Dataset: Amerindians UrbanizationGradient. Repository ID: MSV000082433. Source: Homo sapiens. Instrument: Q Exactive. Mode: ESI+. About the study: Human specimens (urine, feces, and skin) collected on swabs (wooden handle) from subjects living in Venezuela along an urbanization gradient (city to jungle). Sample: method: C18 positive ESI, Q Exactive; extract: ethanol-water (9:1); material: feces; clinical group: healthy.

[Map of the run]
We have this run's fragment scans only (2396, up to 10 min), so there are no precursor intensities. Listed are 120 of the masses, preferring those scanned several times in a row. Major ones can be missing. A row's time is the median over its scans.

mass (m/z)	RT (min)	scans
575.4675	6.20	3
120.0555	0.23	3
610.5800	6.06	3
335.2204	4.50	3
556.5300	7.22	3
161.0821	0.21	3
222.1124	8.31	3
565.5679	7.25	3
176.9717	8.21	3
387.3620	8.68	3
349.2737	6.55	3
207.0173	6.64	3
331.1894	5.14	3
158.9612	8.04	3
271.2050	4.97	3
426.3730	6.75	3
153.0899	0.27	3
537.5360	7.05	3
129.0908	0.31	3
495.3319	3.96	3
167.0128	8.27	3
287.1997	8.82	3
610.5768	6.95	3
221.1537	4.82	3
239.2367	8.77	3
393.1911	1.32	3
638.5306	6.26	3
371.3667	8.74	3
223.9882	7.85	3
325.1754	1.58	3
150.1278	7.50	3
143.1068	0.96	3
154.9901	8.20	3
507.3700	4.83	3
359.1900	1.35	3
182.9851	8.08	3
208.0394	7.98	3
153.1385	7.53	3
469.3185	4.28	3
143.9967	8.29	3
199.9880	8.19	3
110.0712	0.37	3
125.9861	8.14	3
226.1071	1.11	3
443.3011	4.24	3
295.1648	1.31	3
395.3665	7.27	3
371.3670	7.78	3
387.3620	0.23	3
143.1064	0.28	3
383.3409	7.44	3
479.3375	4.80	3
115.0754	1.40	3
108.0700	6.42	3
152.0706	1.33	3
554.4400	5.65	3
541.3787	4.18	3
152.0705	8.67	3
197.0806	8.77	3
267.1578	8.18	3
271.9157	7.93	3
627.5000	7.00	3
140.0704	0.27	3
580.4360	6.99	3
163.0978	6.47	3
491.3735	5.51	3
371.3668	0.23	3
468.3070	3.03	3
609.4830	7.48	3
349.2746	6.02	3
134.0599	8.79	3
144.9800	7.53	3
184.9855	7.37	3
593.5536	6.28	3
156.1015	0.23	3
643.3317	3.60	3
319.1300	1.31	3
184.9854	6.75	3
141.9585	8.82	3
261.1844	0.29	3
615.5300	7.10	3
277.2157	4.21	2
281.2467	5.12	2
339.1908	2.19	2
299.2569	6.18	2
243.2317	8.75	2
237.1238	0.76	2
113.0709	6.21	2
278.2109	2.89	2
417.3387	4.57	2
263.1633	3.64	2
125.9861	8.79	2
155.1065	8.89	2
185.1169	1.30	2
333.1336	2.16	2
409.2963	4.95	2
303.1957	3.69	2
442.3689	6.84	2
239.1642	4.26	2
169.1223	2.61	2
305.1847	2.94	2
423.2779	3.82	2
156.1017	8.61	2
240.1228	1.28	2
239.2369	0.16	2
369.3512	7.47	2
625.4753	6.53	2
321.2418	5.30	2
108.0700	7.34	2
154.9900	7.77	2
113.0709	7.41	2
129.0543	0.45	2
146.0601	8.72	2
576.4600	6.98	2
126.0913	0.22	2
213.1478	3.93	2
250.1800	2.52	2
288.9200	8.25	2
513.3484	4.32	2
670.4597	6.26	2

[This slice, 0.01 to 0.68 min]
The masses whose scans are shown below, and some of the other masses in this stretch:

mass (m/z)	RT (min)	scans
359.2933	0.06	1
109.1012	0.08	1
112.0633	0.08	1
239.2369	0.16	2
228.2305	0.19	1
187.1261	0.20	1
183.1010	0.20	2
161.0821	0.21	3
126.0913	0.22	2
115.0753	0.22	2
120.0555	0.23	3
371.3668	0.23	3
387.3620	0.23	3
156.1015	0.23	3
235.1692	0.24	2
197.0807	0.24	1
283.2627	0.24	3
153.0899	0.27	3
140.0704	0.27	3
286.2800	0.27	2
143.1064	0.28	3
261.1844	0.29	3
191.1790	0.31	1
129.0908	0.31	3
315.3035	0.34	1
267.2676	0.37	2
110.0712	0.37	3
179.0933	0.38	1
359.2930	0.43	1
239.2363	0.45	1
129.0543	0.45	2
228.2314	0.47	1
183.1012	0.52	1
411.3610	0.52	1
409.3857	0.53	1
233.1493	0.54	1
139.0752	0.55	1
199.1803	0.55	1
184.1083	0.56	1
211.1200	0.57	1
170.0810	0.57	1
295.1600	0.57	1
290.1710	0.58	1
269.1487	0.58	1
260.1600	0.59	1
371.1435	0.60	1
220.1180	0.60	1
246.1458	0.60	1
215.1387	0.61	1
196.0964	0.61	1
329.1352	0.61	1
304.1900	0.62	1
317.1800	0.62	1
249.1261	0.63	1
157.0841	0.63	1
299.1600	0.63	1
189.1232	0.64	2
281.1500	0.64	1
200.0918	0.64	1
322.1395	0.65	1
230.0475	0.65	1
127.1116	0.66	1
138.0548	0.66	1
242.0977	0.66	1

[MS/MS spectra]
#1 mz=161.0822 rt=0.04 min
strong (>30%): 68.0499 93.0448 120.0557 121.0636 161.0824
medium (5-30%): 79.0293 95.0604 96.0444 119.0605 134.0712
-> Ion formula C8H9N4+; adduct and structure open. Confidence 1.00.
Assigned peaks:
  m/z 161.0824 precursor
  m/z 134.0712 C7H8N3+
  m/z 121.0636 C6H7N3+•
  m/z 120.0557 C6H6N3+
  m/z 119.0605 C7H7N2+
  m/z 95.0604 C5H7N2+
  m/z 93.0448 C5H5N2+
  m/z 79.0293 C4H3N2+
  m/z 68.0499 C4H6N+

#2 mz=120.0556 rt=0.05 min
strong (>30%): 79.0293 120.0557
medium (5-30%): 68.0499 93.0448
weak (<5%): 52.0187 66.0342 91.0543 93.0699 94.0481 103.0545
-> Ion formula C6H6N3+; adduct and structure open. Confidence 1.00.
Assigned peaks:
  m/z 120.0557 precursor
  m/z 93.0448 C5H5N2+
  m/z 79.0293 C4H3N2+
  m/z 66.0342 C4H4N+
  m/z 52.0187 C3H2N+

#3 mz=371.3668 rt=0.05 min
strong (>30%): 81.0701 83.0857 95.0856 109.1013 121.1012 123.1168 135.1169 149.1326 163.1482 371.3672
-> Ion formula C27H47+; adduct and structure open. Confidence 1.00. Likely class: Steroids and steroid derivatives.
Assigned peaks:
  m/z 371.3672 precursor
  m/z 163.1482 C12H19+
  m/z 149.1326 C11H17+
  m/z 135.1169 C10H15+
  m/z 123.1168 C9H15+
  m/z 109.1013 C8H13+
  m/z 95.0856 C7H11+
  m/z 83.0857 C6H11+
  m/z 81.0701 C6H9+

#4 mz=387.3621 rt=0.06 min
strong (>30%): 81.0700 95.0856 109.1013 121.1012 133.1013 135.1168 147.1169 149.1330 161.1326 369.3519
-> Likely formula C27H46O ([M+H]+, ion C27H47O+). Confidence 0.96.
Chance of each structure for C27H46O [M+H]+:
  0.17 Cholestan-3-One, CC(C)CCCC(C)C1CCC2C3CCC4CC(=O)CCC4(C)C3CCC12C
  0.05 CC(C)CCCC(C)C1CCC2C3CCC4CC(O)CCC45CC35CCC12C
  0.78 none of these
Assigned peaks:
  m/z 369.3519 C27H45+
  m/z 161.1326 C12H17+
  m/z 149.1330 C11H17+
  m/z 147.1169 C11H15+
  m/z 135.1168 C10H15+
  m/z 133.1013 C10H13+
  m/z 109.1013 C8H13+
  m/z 95.0856 C7H11+
  m/z 81.0700 C6H9+

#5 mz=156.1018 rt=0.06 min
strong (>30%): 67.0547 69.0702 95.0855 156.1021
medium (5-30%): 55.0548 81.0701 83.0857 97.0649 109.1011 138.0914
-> Ion formula C8H14NO2+; adduct and structure open. Confidence 0.99.
Assigned peaks:
  m/z 156.1021 precursor
  m/z 138.0914 C8H12NO+
  m/z 97.0649 C6H9O+
  m/z 95.0855 C7H11+
  m/z 83.0857 C6H11+
  m/z 81.0701 C6H9+
  m/z 69.0702 C5H9+
  m/z 67.0547 C5H7+
  m/z 55.0548 C4H7+

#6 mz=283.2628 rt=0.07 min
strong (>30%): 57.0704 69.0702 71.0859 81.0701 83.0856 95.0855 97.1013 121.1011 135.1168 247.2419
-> Ion formula C18H35O2+; adduct and structure open. Confidence 1.00.
Assigned peaks:
  m/z 247.2419 C18H31+
  m/z 135.1168 C10H15+
  m/z 97.1013 C7H13+
  m/z 95.0855 C7H11+
  m/z 83.0856 C6H11+
  m/z 81.0701 C6H9+
  m/z 71.0859 C5H11+
  m/z 69.0702 C5H9+
  m/z 57.0704 C4H9+

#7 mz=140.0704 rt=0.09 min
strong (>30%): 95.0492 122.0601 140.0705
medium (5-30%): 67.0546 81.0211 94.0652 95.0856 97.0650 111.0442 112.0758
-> Ion formula C7H10NO2+; adduct and structure open. Confidence 0.98.
Assigned peaks:
  m/z 140.0705 precursor
  m/z 122.0601 C7H8NO+
  m/z 112.0758 C6H10NO+
  m/z 111.0442 C6H7O2+
  m/z 97.0650 C6H9O+
  m/z 95.0492 C6H7O+
  m/z 94.0652 C6H8N+
  m/z 81.0211 C4H3NO+•
  m/z 67.0546 C5H7+

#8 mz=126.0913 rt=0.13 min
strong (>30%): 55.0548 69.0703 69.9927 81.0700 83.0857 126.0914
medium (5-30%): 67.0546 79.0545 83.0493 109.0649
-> Ion formula C7H12NO+; adduct and structure open. Confidence 1.00.
Assigned peaks:
  m/z 126.0914 precursor
  m/z 109.0649 C7H9O+
  m/z 83.0857 C6H11+
  m/z 83.0493 C5H7O+
  m/z 81.0700 C6H9+
  m/z 79.0545 C6H7+
  m/z 69.0703 C5H9+
  m/z 67.0546 C5H7+
  m/z 55.0548 C4H7+

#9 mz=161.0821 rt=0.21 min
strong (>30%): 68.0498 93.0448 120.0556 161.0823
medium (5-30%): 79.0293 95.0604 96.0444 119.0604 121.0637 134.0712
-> Ion formula C8H9N4+; adduct and structure open. Confidence 1.00.
Assigned peaks:
  m/z 161.0823 precursor
  m/z 134.0712 C7H8N3+
  m/z 121.0637 C6H7N3+•
  m/z 120.0556 C6H6N3+
  m/z 119.0604 C7H7N2+
  m/z 95.0604 C5H7N2+
  m/z 93.0448 C5H5N2+
  m/z 79.0293 C4H3N2+
  m/z 68.0498 C4H6N+

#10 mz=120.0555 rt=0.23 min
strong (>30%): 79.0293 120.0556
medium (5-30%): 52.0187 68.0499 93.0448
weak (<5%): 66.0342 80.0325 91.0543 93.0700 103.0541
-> Ion formula C6H6N3+; adduct and structure open. Confidence 1.00.
Assigned peaks:
  m/z 120.0556 precursor
  m/z 93.0448 C5H5N2+
  m/z 79.0293 C4H3N2+
  m/z 66.0342 C4H4N+
  m/z 52.0187 C3H2N+

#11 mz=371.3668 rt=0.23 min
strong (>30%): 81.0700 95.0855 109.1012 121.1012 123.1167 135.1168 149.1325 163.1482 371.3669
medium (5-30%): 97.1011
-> Ion formula C27H47+; adduct and structure open. Confidence 1.00.
Assigned peaks:
  m/z 371.3669 precursor
  m/z 163.1482 C12H19+
  m/z 149.1325 C11H17+
  m/z 135.1168 C10H15+
  m/z 123.1167 C9H15+
  m/z 109.1012 C8H13+
  m/z 97.1011 C7H13+
  m/z 95.0855 C7H11+
  m/z 81.0700 C6H9+

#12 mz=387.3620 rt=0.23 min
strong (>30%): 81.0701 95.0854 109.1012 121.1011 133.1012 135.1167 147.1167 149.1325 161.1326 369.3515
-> Likely formula C27H46O ([M+H]+, ion C27H47O+). Confidence 0.96.
Chance of each structure for C27H46O [M+H]+:
  0.17 Cholestan-3-One, CC(C)CCCC(C)C1CCC2C3CCC4CC(=O)CCC4(C)C3CCC12C
  0.05 CC(C)CCCC(C)C1CCC2C3CCC4CC(O)CCC45CC35CCC12C
  0.78 none of these
Assigned peaks:
  m/z 369.3515 C27H45+
  m/z 161.1326 C12H17+
  m/z 149.1325 C11H17+
  m/z 147.1167 C11H15+
  m/z 135.1167 C10H15+
  m/z 133.1012 C10H13+
  m/z 109.1012 C8H13+
  m/z 95.0854 C7H11+
  m/z 81.0701 C6H9+

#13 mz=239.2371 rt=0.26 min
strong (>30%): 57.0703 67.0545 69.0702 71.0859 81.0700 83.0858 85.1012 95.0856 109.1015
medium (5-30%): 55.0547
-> Ion formula C16H31O+; adduct and structure open. Confidence 1.00. Likely class: Fatty Acyls.
Assigned peaks:
  m/z 109.1015 C8H13+
  m/z 95.0856 C7H11+
  m/z 85.1012 C6H13+
  m/z 83.0858 C6H11+
  m/z 81.0700 C6H9+
  m/z 71.0859 C5H11+
  m/z 69.0702 C5H9+
  m/z 67.0545 C5H7+
  m/z 57.0703 C4H9+
  m/z 55.0547 C4H7+

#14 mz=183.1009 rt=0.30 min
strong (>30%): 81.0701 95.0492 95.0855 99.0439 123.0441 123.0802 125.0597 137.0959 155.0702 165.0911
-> Ion formula C10H15O3+; adduct and structure open. Confidence 1.00.
Assigned peaks:
  m/z 165.0911 C10H13O2+
  m/z 155.0702 C8H11O3+
  m/z 137.0959 C9H13O+
  m/z 125.0597 C7H9O2+
  m/z 123.0802 C8H11O+
  m/z 123.0441 C7H7O2+
  m/z 99.0439 C5H7O2+
  m/z 95.0855 C7H11+
  m/z 95.0492 C6H7O+
  m/z 81.0701 C6H9+

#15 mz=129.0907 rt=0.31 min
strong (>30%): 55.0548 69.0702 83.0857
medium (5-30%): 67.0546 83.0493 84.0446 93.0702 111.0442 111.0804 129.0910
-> Likely formula C7H12O2 ([M+H]+, ion C7H13O2+). Confidence 0.89.
Assigned peaks:
  m/z 129.0910 precursor
  m/z 111.0804 C7H11O+
  m/z 93.0702 C7H9+
  m/z 83.0857 C6H11+
  m/z 83.0493 C5H7O+
  m/z 69.0702 C5H9+
  m/z 67.0546 C5H7+
  m/z 55.0548 C4H7+

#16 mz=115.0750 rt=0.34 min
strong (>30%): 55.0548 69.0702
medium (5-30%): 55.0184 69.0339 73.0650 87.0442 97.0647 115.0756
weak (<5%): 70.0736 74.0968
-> Likely formula C6H10O2 ([M+H]+, ion C6H11O2+). Confidence 0.98. Likely class: Lactones.
Assigned peaks:
  m/z 115.0756 precursor
  m/z 97.0647 C6H9O+
  m/z 87.0442 C4H7O2+
  m/z 73.0650 C4H9O+
  m/z 69.0702 C5H9+
  m/z 69.0339 C4H5O+
  m/z 55.0548 C4H7+
  m/z 55.0184 C3H3O+

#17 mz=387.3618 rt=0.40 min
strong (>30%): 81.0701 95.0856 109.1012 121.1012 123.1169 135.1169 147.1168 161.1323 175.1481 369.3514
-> Likely formula C27H46O ([M+H]+, ion C27H47O+). Confidence 0.96.
Chance of each structure for C27H46O [M+H]+:
  0.17 Cholestan-3-One, CC(C)CCCC(C)C1CCC2C3CCC4CC(=O)CCC4(C)C3CCC12C
  0.05 CC(C)CCCC(C)C1CCC2C3CCC4CC(O)CCC45CC35CCC12C
  0.78 none of these
Assigned peaks:
  m/z 369.3514 C27H45+
  m/z 175.1481 C13H19+
  m/z 161.1323 C12H17+
  m/z 147.1168 C11H15+
  m/z 135.1169 C10H15+
  m/z 123.1169 C9H15+
  m/z 109.1012 C8H13+
  m/z 95.0856 C7H11+
  m/z 81.0701 C6H9+

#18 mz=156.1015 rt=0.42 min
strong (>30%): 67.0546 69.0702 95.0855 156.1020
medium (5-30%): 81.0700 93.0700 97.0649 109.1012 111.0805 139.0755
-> Ion formula C8H14NO2+; adduct and structure open. Confidence 0.99.
Assigned peaks:
  m/z 156.1020 precursor
  m/z 139.0755 C8H11O2+
  m/z 111.0805 C7H11O+
  m/z 97.0649 C6H9O+
  m/z 95.0855 C7H11+
  m/z 93.0700 C7H9+
  m/z 81.0700 C6H9+
  m/z 69.0702 C5H9+
  m/z 67.0546 C5H7+

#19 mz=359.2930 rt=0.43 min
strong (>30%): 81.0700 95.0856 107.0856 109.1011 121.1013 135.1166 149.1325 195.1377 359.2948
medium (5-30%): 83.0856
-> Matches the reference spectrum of Lithocholic acid. Formula C24H40O3, ion [M+H-H2O]+, structure CC(CCC(=O)O)C1CCC2C3CCC4CC(O)CCC4(C)C3CCC12C.
Assigned peaks:
  m/z 359.2948 precursor
  m/z 195.1377 C12H19O2+
  m/z 149.1325 C11H17+
  m/z 135.1166 C10H15+
  m/z 109.1011 C8H13+
  m/z 107.0856 C8H11+
  m/z 95.0856 C7H11+
  m/z 83.0856 C6H11+
  m/z 81.0700 C6H9+

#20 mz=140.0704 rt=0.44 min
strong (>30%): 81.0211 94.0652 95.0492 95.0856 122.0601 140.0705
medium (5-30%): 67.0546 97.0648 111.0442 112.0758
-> Ion formula C7H10NO2+; adduct and structure open. Confidence 0.98.
Assigned peaks:
  m/z 140.0705 precursor
  m/z 122.0601 C7H8NO+
  m/z 112.0758 C6H10NO+
  m/z 111.0442 C6H7O2+
  m/z 97.0648 C6H9O+
  m/z 95.0492 C6H7O+
  m/z 94.0652 C6H8N+
  m/z 81.0211 C4H3NO+•
  m/z 67.0546 C5H7+

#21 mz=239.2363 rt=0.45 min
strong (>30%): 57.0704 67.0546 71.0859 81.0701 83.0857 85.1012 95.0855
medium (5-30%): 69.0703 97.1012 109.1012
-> Ion formula C16H31O+; adduct and structure open. Confidence 1.00.
Assigned peaks:
  m/z 109.1012 C8H13+
  m/z 97.1012 C7H13+
  m/z 95.0855 C7H11+
  m/z 85.1012 C6H13+
  m/z 83.0857 C6H11+
  m/z 81.0701 C6H9+
  m/z 71.0859 C5H11+
  m/z 69.0703 C5H9+
  m/z 67.0546 C5H7+
  m/z 57.0704 C4H9+

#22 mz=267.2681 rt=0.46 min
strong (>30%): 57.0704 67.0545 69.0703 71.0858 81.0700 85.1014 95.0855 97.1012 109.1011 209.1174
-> Ion formula C18H35O+; adduct and structure open. Confidence 1.00.
Assigned peaks:
  m/z 109.1011 C8H13+
  m/z 97.1012 C7H13+
  m/z 95.0855 C7H11+
  m/z 85.1014 C6H13+
  m/z 81.0700 C6H9+
  m/z 71.0858 C5H11+
  m/z 69.0703 C5H9+
  m/z 67.0545 C5H7+
  m/z 57.0704 C4H9+

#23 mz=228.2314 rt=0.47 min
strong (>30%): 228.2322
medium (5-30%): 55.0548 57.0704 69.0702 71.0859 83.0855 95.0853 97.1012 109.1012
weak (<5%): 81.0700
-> Ion formula C14H30NO+; adduct and structure open. Confidence 0.95.
Assigned peaks:
  m/z 228.2322 precursor
  m/z 109.1012 C8H13+
  m/z 97.1012 C7H13+
  m/z 95.0853 C7H11+
  m/z 83.0855 C6H11+
  m/z 81.0700 C6H9+
  m/z 71.0859 C5H11+
  m/z 69.0702 C5H9+
  m/z 57.0704 C4H9+
  m/z 55.0548 C4H7+

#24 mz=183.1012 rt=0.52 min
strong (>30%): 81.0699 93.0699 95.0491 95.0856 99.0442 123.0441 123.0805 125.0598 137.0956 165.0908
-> Ion formula C10H15O3+; adduct and structure open. Confidence 1.00.
Assigned peaks:
  m/z 165.0908 C10H13O2+
  m/z 137.0956 C9H13O+
  m/z 125.0598 C7H9O2+
  m/z 123.0805 C8H11O+
  m/z 123.0441 C7H7O2+
  m/z 99.0442 C5H7O2+
  m/z 95.0856 C7H11+
  m/z 95.0491 C6H7O+
  m/z 93.0699 C7H9+
  m/z 81.0699 C6H9+

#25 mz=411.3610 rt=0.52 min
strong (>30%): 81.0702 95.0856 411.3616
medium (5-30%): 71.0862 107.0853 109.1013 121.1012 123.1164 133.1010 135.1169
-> Ion formula C29H47O+; adduct and structure open. Confidence 1.00. Likely class: Steroids and steroid derivatives.
Chance of each structure for C29H46O [M+H]+:
  0.14 Stigmasta-3,5-dien-7-one, CCC(CCC(C)C1CCC2C3C(=O)C=C4C=CCCC4(C)C3CCC12C)C(C)C
  0.04 CCC(CCC(C)C1CCC2C3CC(=O)C4=CC=CCC4(C)C3CCC12C)C(C)C
  0.03 Stigmasta-4,6-dien-3-one, CCC(CCC(C)C1CCC2C3C=CC4=CC(=O)CCC4(C)C3CCC12C)C(C)C
  0.79 none of these
Assigned peaks:
  m/z 411.3616 precursor
  m/z 135.1169 C10H15+
  m/z 133.1010 C10H13+
  m/z 123.1164 C9H15+
  m/z 109.1013 C8H13+
  m/z 107.0853 C8H11+
  m/z 95.0856 C7H11+
  m/z 81.0702 C6H9+
  m/z 71.0862 C5H11+

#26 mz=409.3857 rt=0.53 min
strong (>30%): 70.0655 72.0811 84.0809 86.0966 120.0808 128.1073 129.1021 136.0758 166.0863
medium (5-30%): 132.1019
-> By mass alone: 120.0808 C8H10N+, 86.0966 C5H12N+, 84.0809 C5H10N+, 72.0811 C4H10N+, 70.0655 C4H8N+. Commonly read as 120.0808 (phenylalanine immonium), 86.0966 (leucine or isoleucine immonium), 84.0809 (lysine or pipecolate immonium), though other structures fit. Formula: undetermined. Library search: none.

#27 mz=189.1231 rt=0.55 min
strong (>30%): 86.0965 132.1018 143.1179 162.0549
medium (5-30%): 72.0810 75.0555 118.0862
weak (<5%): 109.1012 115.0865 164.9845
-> Likely formula C8H16N2O3 ([M+H]+, ion C8H17N2O3+). Confidence 0.96. Likely class: Carboxylic acids and derivatives.
Assigned peaks:
  m/z 143.1179 C7H15N2O+
  m/z 132.1018 C6H14NO2+
  m/z 118.0862 C5H12NO2+
  m/z 115.0865 C5H11N2O+
  m/z 86.0965 C5H12N+
  m/z 75.0555 C2H7N2O+
  m/z 72.0810 C4H10N+

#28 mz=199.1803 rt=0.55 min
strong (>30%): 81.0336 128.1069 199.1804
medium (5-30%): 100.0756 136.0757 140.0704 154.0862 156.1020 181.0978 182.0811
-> Ion formula probably C11H23N2O+. Confidence 0.70.
Assigned peaks:
  m/z 199.1804 precursor
  m/z 128.1069 C7H14NO+
  m/z 100.0756 C5H10NO+
  m/z 81.0336 C5H5O+

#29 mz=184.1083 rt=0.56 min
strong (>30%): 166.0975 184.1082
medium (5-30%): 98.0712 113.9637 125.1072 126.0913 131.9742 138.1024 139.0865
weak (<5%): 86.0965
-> Ion formula probably C8H14N3O2+. Confidence 0.70.
Assigned peaks:
  m/z 184.1082 precursor
  m/z 166.0975 C8H12N3O+
  m/z 139.0865 C7H11N2O+
  m/z 138.1024 C7H12N3+
  m/z 126.0913 C7H12NO+
  m/z 125.1072 C7H13N2+
  m/z 98.0712 C4H8N3+
  m/z 86.0965 C5H12N+

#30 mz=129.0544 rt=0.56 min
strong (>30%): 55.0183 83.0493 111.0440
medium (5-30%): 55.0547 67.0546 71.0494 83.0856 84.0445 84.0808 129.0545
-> The ion is best explained as C6H9O3+.
Assigned peaks:
  m/z 129.0545 precursor
  m/z 111.0440 C6H7O2+
  m/z 83.0493 C5H7O+
  m/z 71.0494 C4H7O+
  m/z 67.0546 C5H7+
  m/z 55.0547 C4H7+
  m/z 55.0183 C3H3O+

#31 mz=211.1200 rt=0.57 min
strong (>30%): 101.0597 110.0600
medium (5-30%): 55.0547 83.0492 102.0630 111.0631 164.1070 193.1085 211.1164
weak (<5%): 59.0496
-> Likely formula C9H14N4O2 ([M+H]+, ion C9H15N4O2+). A better scan would help confirm this. Confidence 0.73.
Assigned peaks:
  m/z 193.1085 C9H13N4O+
  m/z 110.0600 C6H8NO+
  m/z 101.0597 C5H9O2+
  m/z 83.0492 C5H7O+
  m/z 55.0547 C4H7+

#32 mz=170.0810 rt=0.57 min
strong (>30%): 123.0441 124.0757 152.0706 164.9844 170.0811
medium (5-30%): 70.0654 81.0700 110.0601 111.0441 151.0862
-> Likely formula C8H11NO3 ([M+H]+, ion C8H12NO3+). Confidence 0.82.
Assigned peaks:
  m/z 170.0811 precursor
  m/z 152.0706 C8H10NO2+
  m/z 124.0757 C7H10NO+
  m/z 123.0441 C7H7O2+
  m/z 111.0441 C6H7O2+
  m/z 110.0601 C6H8NO+
  m/z 81.0700 C6H9+
  m/z 70.0654 C4H8N+

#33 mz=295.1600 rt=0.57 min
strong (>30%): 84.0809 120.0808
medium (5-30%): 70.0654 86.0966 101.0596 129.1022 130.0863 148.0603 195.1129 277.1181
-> By mass alone: 120.0808 C8H10N+, 86.0966 C5H12N+, 84.0809 C5H10N+, 70.0654 C4H8N+. Commonly read as 120.0808 (phenylalanine immonium), 86.0966 (leucine or isoleucine immonium), 84.0809 (lysine or pipecolate immonium), though other structures fit. Formula: undetermined. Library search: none.

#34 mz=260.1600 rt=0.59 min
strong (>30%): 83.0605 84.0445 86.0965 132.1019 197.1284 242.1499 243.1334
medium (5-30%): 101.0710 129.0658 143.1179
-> Likely formula C11H21N3O4 ([M+H]+, ion C11H22N3O4+). Confidence 0.98. Likely class: Carboxylic acids and derivatives.
Chance of each structure for C11H21N3O4 [M+H]+:
  0.10 Gln-Ile, CCC(C)C(NC(=O)C(N)CCC(N)=O)C(=O)O
  0.06 Gln-Leu, CC(C)CC(NC(=O)C(N)CCC(N)=O)C(=O)O
  0.84 none of these
Assigned peaks:
  m/z 243.1334 C11H19N2O4+
  m/z 242.1499 C11H20N3O3+
  m/z 197.1284 C10H17N2O2+
  m/z 143.1179 C7H15N2O+
  m/z 132.1019 C6H14NO2+
  m/z 129.0658 C5H9N2O2+
  m/z 101.0710 C4H9N2O+
  m/z 86.0965 C5H12N+
  m/z 84.0445 C4H6NO+
  m/z 83.0605 C4H7N2+

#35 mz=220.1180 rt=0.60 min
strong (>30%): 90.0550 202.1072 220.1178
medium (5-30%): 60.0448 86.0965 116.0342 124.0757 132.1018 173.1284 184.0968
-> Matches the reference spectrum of pantothenic acid. Formula C9H17NO5, ion [M+H]+, structure CC(C)(CO)C(O)C(=O)NCCC(=O)O.
Assigned peaks:
  m/z 220.1178 precursor
  m/z 202.1072 C9H16NO4+
  m/z 184.0968 C9H14NO3+
  m/z 124.0757 C7H10NO+
  m/z 116.0342 C4H6NO3+
  m/z 90.0550 C3H8NO2+
  m/z 86.0965 C5H12N+

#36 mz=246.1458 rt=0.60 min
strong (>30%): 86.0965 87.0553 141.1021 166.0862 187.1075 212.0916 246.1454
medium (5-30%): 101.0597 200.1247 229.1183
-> Likely formula C10H19N3O4 ([M+H]+, ion C10H20N3O4+). Confidence 0.98.
Chance of each structure for C10H19N3O4 [M+H]+:
  0.11 Asparaginyl-Isoleucine, CCC(C)C(NC(=O)C(N)CC(N)=O)C(=O)O
  0.05 Asn-Leu, CC(C)CC(NC(=O)C(N)CC(N)=O)C(=O)O
  0.84 none of these
Assigned peaks:
  m/z 246.1454 precursor
  m/z 229.1183 C10H17N2O4+
  m/z 187.1075 C8H15N2O3+
  m/z 166.0862 C9H12NO2+
  m/z 141.1021 C7H13N2O+
  m/z 101.0597 C5H9O2+
  m/z 87.0553 C3H7N2O+
  m/z 86.0965 C5H12N+

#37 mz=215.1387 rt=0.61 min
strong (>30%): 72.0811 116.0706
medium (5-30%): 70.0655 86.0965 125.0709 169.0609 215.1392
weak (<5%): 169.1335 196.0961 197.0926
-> Tentative: Valylproline (C10H18N2O3, [M+H]+), CC(C)C(N)C(=O)N1CCCC1C(=O)O, or a close isomer.
Assigned peaks:
  m/z 215.1392 precursor
  m/z 125.0709 C6H9N2O+
  m/z 116.0706 C5H10NO2+
  m/z 86.0965 C5H12N+
  m/z 72.0811 C4H10N+
  m/z 70.0655 C4H8N+

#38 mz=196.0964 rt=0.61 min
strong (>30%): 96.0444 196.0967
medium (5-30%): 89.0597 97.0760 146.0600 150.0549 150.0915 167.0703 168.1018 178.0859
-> Ion formula C10H14NO3+; adduct and structure open. Confidence 1.00.
Assigned peaks:
  m/z 196.0967 precursor
  m/z 178.0859 C10H12NO2+
  m/z 168.1018 C9H14NO2+
  m/z 167.0703 C9H11O3+
  m/z 150.0915 C9H12NO+
  m/z 150.0549 C8H8NO2+
  m/z 146.0600 C9H8NO+
  m/z 96.0444 C5H6NO+
  m/z 89.0597 C4H9O2+

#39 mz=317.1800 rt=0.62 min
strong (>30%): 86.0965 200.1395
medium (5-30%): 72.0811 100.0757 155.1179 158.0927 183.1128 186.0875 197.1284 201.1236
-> Likely formula C13H24N4O5 ([M+H]+, ion C13H25N4O5+). Confidence 0.96.
Assigned peaks:
  m/z 201.1236 C9H17N2O3+
  m/z 200.1395 C9H18N3O2+
  m/z 197.1284 C10H17N2O2+
  m/z 186.0875 C7H12N3O3+
  m/z 183.1128 C9H15N2O2+
  m/z 158.0927 C6H12N3O2+
  m/z 155.1179 C8H15N2O+
  m/z 100.0757 C5H10NO+
  m/z 86.0965 C5H12N+
  m/z 72.0811 C4H10N+

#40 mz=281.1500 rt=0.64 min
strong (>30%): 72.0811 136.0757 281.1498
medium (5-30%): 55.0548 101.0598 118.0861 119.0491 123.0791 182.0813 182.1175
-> Ion formula C14H21N2O4+; adduct and structure open. Confidence 1.00. Likely class: Carboxylic acids and derivatives.
Assigned peaks:
  m/z 281.1498 precursor
  m/z 182.1175 C10H16NO2+
  m/z 182.0813 C9H12NO3+
  m/z 136.0757 C8H10NO+
  m/z 119.0491 C8H7O+
  m/z 118.0861 C5H12NO2+
  m/z 101.0598 C5H9O2+
  m/z 72.0811 C4H10N+
  m/z 55.0548 C4H7+

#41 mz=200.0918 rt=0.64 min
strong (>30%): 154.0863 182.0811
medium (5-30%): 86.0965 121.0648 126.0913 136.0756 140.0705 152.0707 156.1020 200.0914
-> Ion formula probably C9H14NO4+. Confidence 0.89.
Assigned peaks:
  m/z 200.0914 precursor
  m/z 182.0811 C9H12NO3+
  m/z 156.1020 C8H14NO2+
  m/z 154.0863 C8H12NO2+
  m/z 152.0707 C8H10NO2+
  m/z 140.0705 C7H10NO2+
  m/z 136.0756 C8H10NO+
  m/z 126.0913 C7H12NO+
  m/z 121.0648 C8H9O+
  m/z 86.0965 C5H12N+

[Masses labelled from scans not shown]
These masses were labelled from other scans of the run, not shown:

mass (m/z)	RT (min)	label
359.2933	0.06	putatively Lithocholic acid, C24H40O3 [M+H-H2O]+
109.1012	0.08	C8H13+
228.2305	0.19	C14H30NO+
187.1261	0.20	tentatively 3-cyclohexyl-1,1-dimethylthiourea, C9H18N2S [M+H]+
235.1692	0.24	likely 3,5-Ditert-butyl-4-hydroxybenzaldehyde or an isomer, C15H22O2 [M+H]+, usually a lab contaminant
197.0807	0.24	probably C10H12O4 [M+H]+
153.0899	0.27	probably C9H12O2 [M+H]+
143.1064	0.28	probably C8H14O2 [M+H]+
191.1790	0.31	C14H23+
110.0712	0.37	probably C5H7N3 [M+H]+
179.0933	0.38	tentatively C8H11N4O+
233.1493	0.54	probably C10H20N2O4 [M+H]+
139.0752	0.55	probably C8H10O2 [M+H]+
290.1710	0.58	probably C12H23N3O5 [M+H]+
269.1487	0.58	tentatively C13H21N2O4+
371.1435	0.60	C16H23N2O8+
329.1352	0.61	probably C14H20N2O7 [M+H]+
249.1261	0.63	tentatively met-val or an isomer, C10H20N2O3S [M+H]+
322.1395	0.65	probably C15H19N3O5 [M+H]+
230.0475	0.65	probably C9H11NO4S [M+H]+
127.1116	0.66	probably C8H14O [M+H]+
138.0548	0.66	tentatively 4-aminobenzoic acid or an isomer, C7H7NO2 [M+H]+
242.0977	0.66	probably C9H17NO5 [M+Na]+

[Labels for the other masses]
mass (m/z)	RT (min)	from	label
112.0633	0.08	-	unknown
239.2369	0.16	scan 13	C16H31O+
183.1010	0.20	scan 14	C10H15O3+
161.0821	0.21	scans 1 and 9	C8H9N4+
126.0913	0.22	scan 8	C7H12NO+
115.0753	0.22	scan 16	probably C6H10O2 [M+H]+
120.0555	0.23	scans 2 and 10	C6H6N3+
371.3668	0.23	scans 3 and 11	C27H47+
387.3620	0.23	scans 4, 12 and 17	probably C27H46O [M+H]+
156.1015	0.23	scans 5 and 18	C8H14NO2+
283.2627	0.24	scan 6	C18H35O2+
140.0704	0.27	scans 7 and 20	C7H10NO2+
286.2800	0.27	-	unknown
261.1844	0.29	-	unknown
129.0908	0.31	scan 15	probably C7H12O2 [M+H]+
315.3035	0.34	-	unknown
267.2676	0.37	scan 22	C18H35O+
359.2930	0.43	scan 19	putatively Lithocholic acid, C24H40O3 [M+H-H2O]+
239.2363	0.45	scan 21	C16H31O+
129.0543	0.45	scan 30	C6H9O3+
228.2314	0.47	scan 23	C14H30NO+
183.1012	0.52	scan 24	C10H15O3+
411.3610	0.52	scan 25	C29H47O+
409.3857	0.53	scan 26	unknown
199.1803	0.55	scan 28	tentatively C11H23N2O+
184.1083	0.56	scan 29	tentatively C8H14N3O2+
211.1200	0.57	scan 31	probably C9H14N4O2 [M+H]+
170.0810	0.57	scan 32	probably C8H11NO3 [M+H]+
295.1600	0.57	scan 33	unknown
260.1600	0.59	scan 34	probably C11H21N3O4 [M+H]+
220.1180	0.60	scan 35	putatively pantothenic acid, C9H17NO5 [M+H]+
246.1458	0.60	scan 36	probably C10H19N3O4 [M+H]+
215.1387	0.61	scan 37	tentatively Valylproline or an isomer, C10H18N2O3 [M+H]+
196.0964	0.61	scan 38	C10H14NO3+
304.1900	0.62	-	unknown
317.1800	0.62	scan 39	probably C13H24N4O5 [M+H]+
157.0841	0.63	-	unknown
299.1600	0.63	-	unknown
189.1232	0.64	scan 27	probably C8H16N2O3 [M+H]+
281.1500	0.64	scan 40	C14H21N2O4+
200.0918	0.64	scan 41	tentatively C9H14NO4+